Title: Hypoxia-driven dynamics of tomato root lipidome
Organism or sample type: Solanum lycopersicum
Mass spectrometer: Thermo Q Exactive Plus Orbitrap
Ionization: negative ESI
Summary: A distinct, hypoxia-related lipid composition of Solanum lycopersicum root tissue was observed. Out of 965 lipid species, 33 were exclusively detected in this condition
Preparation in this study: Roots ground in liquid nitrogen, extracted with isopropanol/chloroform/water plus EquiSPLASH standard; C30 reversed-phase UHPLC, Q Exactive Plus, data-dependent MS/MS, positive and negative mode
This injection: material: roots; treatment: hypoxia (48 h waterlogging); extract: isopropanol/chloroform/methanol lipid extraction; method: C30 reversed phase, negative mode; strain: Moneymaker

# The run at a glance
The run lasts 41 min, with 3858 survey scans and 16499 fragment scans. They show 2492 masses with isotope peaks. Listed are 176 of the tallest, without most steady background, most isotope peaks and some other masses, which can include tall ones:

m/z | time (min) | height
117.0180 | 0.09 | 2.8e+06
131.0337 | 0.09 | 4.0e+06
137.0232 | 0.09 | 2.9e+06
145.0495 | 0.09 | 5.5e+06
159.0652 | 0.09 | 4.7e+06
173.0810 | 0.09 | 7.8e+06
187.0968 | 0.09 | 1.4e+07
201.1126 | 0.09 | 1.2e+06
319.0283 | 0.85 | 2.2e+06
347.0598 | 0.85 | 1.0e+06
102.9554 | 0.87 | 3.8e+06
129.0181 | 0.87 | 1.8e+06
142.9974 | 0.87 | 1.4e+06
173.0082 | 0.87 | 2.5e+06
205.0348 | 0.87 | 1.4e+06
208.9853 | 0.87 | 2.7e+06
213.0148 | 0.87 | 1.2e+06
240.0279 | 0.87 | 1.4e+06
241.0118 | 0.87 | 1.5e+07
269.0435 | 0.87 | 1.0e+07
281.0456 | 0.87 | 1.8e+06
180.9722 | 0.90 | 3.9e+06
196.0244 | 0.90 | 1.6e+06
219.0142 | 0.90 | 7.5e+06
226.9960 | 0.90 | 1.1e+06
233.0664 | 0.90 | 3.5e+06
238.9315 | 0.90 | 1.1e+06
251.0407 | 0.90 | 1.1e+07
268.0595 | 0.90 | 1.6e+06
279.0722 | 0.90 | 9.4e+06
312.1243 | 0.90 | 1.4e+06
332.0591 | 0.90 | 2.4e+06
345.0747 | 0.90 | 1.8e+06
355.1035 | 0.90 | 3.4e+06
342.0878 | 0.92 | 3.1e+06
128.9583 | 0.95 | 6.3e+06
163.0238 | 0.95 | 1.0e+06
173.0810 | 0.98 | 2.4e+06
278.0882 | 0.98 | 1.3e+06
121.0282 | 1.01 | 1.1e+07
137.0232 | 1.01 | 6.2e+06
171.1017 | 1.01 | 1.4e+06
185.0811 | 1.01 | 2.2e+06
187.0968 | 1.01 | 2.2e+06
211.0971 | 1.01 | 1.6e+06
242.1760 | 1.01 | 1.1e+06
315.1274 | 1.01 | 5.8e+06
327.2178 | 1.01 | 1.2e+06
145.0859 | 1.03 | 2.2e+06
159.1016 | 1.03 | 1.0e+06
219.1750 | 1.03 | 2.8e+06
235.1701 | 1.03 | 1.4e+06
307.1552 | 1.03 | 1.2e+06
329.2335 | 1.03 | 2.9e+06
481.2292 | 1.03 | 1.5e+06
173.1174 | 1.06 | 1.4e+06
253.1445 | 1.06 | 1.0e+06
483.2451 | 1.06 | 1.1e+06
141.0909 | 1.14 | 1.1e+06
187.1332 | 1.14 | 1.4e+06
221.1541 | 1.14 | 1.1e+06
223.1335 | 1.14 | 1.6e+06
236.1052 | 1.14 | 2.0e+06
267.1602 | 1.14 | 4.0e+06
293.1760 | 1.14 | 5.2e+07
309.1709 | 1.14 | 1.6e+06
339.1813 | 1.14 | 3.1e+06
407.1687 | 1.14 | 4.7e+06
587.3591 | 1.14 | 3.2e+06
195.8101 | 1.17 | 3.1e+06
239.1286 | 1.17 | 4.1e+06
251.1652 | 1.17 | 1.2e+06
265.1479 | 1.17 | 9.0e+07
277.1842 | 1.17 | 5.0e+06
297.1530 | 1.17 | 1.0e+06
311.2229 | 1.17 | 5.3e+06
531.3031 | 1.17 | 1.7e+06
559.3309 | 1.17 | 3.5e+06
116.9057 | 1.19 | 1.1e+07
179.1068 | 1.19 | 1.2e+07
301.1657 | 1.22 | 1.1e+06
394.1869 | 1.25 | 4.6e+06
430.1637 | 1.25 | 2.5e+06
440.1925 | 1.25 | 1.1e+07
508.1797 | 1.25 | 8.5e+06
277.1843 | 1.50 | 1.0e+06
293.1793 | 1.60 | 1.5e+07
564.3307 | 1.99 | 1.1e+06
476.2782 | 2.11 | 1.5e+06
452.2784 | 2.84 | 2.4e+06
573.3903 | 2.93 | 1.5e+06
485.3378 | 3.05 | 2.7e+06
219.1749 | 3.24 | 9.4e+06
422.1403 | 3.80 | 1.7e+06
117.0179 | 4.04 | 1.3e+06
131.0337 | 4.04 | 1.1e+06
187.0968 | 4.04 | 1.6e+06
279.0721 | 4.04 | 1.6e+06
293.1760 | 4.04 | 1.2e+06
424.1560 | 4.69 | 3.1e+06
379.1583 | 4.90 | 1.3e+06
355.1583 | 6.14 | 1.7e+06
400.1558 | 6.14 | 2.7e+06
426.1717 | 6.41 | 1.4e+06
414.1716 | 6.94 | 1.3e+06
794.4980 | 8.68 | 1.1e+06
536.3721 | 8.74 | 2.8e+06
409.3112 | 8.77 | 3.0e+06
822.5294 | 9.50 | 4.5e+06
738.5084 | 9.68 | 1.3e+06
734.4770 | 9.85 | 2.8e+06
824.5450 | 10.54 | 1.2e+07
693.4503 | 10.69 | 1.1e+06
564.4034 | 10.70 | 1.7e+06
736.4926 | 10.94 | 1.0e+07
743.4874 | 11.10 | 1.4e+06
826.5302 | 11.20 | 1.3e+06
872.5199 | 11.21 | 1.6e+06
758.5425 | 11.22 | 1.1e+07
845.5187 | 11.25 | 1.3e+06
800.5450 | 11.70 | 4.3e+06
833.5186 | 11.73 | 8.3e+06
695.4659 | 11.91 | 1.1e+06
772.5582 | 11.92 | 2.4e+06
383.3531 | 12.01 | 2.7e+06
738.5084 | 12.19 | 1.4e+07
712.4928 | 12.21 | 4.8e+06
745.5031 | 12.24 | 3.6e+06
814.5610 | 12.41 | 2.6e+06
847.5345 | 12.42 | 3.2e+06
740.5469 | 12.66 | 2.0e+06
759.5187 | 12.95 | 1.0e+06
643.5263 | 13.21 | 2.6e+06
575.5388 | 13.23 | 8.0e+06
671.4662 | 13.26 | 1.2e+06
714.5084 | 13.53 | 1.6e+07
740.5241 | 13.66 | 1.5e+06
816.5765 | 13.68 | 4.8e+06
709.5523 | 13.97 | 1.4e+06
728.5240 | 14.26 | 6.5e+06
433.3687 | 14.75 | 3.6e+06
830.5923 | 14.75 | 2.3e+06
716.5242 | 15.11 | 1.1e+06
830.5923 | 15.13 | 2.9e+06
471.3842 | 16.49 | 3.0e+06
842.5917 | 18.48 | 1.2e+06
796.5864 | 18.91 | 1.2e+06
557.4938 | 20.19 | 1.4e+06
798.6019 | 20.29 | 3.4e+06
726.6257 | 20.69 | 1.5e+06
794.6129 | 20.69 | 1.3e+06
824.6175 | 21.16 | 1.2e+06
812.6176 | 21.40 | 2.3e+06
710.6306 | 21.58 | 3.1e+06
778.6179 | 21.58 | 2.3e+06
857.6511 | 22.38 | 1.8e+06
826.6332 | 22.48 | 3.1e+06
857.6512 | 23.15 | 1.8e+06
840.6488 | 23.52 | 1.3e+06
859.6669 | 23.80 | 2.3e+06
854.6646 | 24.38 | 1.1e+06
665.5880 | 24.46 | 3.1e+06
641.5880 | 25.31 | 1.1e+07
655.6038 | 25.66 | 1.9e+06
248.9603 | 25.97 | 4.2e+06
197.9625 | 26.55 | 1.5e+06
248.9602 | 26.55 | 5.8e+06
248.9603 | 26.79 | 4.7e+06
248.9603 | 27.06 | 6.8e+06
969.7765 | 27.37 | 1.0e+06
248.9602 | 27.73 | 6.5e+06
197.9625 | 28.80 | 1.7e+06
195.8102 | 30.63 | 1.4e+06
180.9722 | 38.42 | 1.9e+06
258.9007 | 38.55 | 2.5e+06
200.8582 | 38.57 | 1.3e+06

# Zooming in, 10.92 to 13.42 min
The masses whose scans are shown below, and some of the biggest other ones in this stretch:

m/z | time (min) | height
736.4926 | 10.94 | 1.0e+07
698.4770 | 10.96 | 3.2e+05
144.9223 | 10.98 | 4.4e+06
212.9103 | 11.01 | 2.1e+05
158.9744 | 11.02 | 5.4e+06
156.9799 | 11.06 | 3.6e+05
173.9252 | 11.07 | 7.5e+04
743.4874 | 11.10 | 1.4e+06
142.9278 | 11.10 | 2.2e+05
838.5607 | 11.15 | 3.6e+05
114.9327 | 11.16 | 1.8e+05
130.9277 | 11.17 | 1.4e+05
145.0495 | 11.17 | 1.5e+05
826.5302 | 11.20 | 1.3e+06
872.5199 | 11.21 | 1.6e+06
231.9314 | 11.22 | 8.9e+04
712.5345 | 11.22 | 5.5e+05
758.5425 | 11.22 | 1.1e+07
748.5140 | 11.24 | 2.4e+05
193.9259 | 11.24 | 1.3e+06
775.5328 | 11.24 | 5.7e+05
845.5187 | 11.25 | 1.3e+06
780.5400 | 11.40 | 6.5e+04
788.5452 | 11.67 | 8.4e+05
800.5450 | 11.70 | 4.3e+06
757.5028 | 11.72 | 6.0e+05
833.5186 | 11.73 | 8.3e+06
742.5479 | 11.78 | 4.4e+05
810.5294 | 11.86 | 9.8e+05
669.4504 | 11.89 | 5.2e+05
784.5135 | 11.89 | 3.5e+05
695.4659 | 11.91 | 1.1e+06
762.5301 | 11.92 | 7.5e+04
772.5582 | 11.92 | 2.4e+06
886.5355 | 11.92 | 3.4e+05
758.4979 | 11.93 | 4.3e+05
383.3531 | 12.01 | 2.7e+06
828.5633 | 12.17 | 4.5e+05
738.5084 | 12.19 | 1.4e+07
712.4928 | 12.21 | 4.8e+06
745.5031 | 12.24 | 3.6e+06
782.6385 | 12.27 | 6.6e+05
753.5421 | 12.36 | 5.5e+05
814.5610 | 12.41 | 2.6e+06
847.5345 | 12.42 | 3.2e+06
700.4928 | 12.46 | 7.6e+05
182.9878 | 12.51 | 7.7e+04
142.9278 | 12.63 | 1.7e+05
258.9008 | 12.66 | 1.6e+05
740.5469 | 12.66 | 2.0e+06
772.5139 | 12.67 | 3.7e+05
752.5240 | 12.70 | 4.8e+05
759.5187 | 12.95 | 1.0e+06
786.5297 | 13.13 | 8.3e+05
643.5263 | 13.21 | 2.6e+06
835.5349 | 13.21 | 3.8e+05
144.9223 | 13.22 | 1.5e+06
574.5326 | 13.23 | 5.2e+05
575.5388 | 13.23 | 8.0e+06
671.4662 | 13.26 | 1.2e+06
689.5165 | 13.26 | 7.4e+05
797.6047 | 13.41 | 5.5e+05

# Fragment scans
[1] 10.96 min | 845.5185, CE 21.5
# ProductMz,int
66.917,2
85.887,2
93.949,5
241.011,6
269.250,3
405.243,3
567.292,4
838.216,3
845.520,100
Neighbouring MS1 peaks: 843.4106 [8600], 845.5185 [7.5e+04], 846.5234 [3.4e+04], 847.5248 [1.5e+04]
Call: Ion formula probably C44H78O13P-. This scan alone may not settle the call.

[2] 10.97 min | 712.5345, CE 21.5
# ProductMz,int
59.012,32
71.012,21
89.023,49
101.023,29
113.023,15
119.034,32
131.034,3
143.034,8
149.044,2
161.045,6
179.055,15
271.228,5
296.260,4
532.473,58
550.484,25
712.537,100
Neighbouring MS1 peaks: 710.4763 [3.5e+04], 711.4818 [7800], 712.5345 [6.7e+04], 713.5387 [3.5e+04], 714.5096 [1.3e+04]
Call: The ion is C40H74NO9-.

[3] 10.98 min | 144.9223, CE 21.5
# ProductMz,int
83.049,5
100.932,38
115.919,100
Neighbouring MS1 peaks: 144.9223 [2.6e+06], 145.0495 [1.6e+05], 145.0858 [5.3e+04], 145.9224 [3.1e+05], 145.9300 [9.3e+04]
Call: Reads as inorganic or metal-containing ion.

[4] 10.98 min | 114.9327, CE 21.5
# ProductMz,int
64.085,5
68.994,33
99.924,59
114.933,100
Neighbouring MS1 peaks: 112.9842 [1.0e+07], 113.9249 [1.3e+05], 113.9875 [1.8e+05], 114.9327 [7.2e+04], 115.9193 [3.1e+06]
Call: Reads as inorganic or metal-containing ion. This scan alone may not settle the call. The spectrum may be mixed.

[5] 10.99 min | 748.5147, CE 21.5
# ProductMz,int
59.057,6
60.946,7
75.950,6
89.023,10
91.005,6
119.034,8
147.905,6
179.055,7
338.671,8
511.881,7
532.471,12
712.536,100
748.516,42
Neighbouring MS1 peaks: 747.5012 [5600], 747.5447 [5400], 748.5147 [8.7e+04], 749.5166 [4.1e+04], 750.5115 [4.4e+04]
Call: Elutes with scan 2, and together they fit one molecule, C40H75NO9, as [M-H]- there and [M+Cl]- here. Probably HexCer 34:2;O3, C40H75NO9, as [M+Cl]-. This scan alone may not settle the call.
Assigned peaks:
712.536 = C40H74NO9- (loss of HCl)
748.516 = C40H75ClNO9- (precursor)

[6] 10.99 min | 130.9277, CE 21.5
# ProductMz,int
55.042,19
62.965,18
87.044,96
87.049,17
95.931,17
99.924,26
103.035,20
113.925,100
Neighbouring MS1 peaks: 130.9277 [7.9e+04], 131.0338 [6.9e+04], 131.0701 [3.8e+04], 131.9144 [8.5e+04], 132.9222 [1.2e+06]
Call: Reads as inorganic or metal-containing ion. This scan alone may not settle the call. The spectrum may be mixed.

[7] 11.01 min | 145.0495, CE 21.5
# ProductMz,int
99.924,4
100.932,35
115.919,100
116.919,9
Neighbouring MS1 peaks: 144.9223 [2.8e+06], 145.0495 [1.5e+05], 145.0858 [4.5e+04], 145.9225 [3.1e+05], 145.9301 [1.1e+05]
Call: Reads as inorganic or metal-containing ion. The spectrum may be mixed.

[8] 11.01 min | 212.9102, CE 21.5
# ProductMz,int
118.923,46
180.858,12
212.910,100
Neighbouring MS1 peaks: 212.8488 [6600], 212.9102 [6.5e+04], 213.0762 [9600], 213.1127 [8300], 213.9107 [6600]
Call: Reads as inorganic or metal-containing ion. This scan alone may not settle the call.

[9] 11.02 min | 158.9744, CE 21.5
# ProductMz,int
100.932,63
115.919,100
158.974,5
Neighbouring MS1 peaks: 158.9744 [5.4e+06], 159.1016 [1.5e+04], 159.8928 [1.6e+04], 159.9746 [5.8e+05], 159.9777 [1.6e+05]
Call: Reads as inorganic or metal-containing ion.

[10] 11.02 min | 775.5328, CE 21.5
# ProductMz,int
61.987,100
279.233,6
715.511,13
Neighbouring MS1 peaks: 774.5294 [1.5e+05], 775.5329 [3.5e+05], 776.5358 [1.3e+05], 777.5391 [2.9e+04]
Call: Comes out with scan 5, and together they fit one molecule, C40H75NO9, as [M+Cl]- there and [M+NO3]- here. Without that clue: The ion is C41H77NO10P-. What was isolated is the M+1 isotope of that ion.

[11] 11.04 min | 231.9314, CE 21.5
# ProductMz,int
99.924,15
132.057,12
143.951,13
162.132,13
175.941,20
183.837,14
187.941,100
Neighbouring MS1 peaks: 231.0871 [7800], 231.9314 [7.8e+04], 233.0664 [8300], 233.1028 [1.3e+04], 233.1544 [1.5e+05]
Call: Reads as inorganic or metal-containing ion.

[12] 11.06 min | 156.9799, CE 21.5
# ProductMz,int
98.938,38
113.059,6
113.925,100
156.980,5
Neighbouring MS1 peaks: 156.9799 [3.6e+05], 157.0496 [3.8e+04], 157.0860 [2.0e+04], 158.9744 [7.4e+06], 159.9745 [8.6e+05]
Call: Reads as inorganic or metal-containing ion.

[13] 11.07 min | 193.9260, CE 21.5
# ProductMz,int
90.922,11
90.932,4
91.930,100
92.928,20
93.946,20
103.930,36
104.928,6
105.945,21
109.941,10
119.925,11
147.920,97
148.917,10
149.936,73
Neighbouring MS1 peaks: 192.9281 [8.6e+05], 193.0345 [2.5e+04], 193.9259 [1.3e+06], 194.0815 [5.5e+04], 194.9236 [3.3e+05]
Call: Reads as inorganic or metal-containing ion.

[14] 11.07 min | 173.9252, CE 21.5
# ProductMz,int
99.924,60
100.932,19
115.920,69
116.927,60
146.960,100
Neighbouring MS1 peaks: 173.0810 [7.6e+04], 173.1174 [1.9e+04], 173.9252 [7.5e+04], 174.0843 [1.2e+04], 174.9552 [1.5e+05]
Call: Reads as inorganic or metal-containing ion.

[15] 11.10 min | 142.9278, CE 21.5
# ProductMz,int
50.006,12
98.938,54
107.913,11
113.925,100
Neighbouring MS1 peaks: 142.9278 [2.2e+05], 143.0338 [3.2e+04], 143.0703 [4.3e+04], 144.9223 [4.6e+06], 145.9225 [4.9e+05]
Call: Reads as inorganic or metal-containing ion. This scan alone may not settle the call.

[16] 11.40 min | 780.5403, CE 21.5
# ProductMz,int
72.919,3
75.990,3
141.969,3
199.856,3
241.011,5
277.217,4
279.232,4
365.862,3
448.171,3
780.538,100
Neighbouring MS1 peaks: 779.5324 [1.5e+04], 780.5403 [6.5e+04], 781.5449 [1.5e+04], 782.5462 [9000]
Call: Tentatively the lipid PI-Cer 34:0;O2 (C40H80NO11P, [M-H]-).

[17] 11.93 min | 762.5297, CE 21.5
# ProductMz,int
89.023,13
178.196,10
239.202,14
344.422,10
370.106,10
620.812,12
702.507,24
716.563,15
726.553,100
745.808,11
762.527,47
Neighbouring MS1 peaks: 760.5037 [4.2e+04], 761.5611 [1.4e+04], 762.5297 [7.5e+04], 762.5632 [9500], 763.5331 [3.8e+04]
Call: Probably HexCer 35:2;O3, C41H77NO9, as [M+Cl]-.
Assigned peaks:
239.202 = C15H27O2-
370.106 = C17H21ClNO6-
702.507 = C39H73ClNO7- (loss of C2H4O2)
726.553 = C41H76NO9- (loss of HCl)
762.527 = C41H77ClNO9- (precursor)

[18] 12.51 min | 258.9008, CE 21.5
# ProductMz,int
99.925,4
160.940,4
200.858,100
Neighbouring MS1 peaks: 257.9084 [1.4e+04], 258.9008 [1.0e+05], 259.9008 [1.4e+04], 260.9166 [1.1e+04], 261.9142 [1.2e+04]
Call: Reads as inorganic or metal-containing ion.

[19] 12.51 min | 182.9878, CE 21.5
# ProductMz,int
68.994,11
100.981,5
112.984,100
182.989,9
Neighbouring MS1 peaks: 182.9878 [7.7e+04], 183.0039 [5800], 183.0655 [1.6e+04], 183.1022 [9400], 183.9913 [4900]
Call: Reads as inorganic or metal-containing ion. This scan alone may not settle the call.

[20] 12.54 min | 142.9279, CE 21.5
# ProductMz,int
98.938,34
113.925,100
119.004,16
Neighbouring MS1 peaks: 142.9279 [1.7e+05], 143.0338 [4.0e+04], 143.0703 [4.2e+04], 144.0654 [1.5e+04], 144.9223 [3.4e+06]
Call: Reads as inorganic or metal-containing ion. This scan alone may not settle the call.

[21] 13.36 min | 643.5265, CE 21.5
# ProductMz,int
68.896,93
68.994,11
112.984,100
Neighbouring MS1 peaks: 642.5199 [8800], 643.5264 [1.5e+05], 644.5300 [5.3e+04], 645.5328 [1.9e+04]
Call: Reads as inorganic or metal-containing ion.

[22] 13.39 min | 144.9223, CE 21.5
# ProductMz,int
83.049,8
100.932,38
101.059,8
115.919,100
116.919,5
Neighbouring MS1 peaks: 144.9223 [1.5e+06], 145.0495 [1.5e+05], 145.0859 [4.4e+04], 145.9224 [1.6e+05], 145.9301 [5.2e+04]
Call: Reads as inorganic or metal-containing ion.

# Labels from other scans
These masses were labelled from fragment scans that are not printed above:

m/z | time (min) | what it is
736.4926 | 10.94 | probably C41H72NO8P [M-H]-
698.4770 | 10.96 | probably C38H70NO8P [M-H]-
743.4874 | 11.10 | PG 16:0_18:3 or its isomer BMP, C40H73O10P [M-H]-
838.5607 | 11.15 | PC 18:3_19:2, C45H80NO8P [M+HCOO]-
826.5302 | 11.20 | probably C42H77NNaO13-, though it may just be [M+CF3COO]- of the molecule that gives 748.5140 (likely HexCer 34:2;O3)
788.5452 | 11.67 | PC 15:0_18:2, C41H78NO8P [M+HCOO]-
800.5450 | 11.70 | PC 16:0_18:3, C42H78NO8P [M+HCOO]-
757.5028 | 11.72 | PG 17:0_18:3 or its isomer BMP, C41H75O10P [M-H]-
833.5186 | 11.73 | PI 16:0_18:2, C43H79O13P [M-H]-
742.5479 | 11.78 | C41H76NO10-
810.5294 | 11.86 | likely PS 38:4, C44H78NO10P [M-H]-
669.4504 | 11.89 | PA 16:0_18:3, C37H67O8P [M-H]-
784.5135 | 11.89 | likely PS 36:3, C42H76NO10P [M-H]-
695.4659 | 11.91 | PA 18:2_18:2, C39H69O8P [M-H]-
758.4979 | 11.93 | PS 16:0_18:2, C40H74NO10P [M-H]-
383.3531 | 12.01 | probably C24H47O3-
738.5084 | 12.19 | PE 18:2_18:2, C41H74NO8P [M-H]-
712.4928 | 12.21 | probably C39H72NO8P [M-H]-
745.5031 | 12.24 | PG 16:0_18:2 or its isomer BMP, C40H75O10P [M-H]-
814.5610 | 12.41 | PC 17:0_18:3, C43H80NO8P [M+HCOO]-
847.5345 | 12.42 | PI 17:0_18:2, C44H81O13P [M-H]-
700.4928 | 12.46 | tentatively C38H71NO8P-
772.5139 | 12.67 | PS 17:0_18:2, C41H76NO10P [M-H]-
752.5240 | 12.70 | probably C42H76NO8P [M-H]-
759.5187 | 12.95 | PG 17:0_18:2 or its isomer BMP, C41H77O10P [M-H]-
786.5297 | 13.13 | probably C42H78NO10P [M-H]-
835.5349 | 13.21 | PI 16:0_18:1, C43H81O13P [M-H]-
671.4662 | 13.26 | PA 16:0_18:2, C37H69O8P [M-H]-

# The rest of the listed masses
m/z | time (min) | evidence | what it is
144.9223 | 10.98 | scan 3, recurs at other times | probably an inorganic or metal-containing ion (perhaps background, or a peak's tail)
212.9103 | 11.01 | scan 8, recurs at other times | probably an inorganic or metal-containing ion (perhaps background, or a peak's tail)
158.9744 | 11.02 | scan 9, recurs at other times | probably an inorganic or metal-containing ion (perhaps background, or a peak's tail)
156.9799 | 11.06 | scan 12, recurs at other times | probably an inorganic or metal-containing ion (perhaps background, or a peak's tail)
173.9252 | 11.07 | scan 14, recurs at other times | probably an inorganic or metal-containing ion (perhaps background, or a peak's tail)
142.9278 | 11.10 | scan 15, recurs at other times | probably an inorganic or metal-containing ion (perhaps background, or a peak's tail)
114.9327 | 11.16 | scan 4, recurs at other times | probably an inorganic or metal-containing ion (perhaps background, or a peak's tail)
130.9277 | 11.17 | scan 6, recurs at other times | probably an inorganic or metal-containing ion (perhaps background, or a peak's tail)
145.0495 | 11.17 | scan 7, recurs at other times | probably an inorganic or metal-containing ion (perhaps background, or a peak's tail)
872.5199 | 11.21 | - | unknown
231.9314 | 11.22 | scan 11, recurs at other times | probably an inorganic or metal-containing ion (perhaps background, or a peak's tail)
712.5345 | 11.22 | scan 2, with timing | probably [M-H]- of the molecule that gives 748.5140 (likely HexCer 34:2;O3)
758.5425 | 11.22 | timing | probably [M+HCOO]- of the molecule that gives 748.5140 (likely HexCer 34:2;O3)
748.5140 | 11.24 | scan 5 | likely HexCer 34:2;O3, C40H75NO9 [M+Cl]-
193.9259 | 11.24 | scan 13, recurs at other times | probably an inorganic or metal-containing ion (perhaps background, or a peak's tail)
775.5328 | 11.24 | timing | probably [M+NO3]- of the molecule that gives 748.5140 (likely HexCer 34:2;O3)
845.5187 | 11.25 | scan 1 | tentatively C44H78O13P-
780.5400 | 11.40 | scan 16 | tentatively PI-Cer 34:0;O2, C40H80NO11P [M-H]-
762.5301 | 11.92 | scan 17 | likely HexCer 35:2;O3, C41H77NO9 [M+Cl]-
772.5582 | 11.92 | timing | probably [M+HCOO]- of the molecule that gives 762.5301 (likely HexCer 35:2;O3)
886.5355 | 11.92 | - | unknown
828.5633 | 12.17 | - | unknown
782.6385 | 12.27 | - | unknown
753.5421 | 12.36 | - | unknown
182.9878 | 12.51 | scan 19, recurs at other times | probably an inorganic or metal-containing ion (perhaps background, or a peak's tail)
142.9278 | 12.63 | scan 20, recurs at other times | probably an inorganic or metal-containing ion (perhaps background, or a peak's tail)
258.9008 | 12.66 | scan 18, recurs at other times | probably an inorganic or metal-containing ion (perhaps background, or a peak's tail)
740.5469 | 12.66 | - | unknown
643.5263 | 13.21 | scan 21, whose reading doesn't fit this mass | unknown
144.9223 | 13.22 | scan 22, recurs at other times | probably an inorganic or metal-containing ion (perhaps background, or a peak's tail)
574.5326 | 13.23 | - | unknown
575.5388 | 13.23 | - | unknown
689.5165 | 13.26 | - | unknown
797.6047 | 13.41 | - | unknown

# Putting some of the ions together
- At 11.24 min, 4 masses probably come from one molecule, likely HexCer 34:2;O3 (C40H75NO9): 748.5140 [M+Cl]-, 712.5345 [M-H]-, 758.5425 [M+HCOO]- and 775.5328 [M+NO3]-.
- At 11.92 min, 2 masses probably come from one molecule, likely HexCer 35:2;O3 (C41H77NO9): 762.5301 [M+Cl]- and 772.5582 [M+HCOO]-.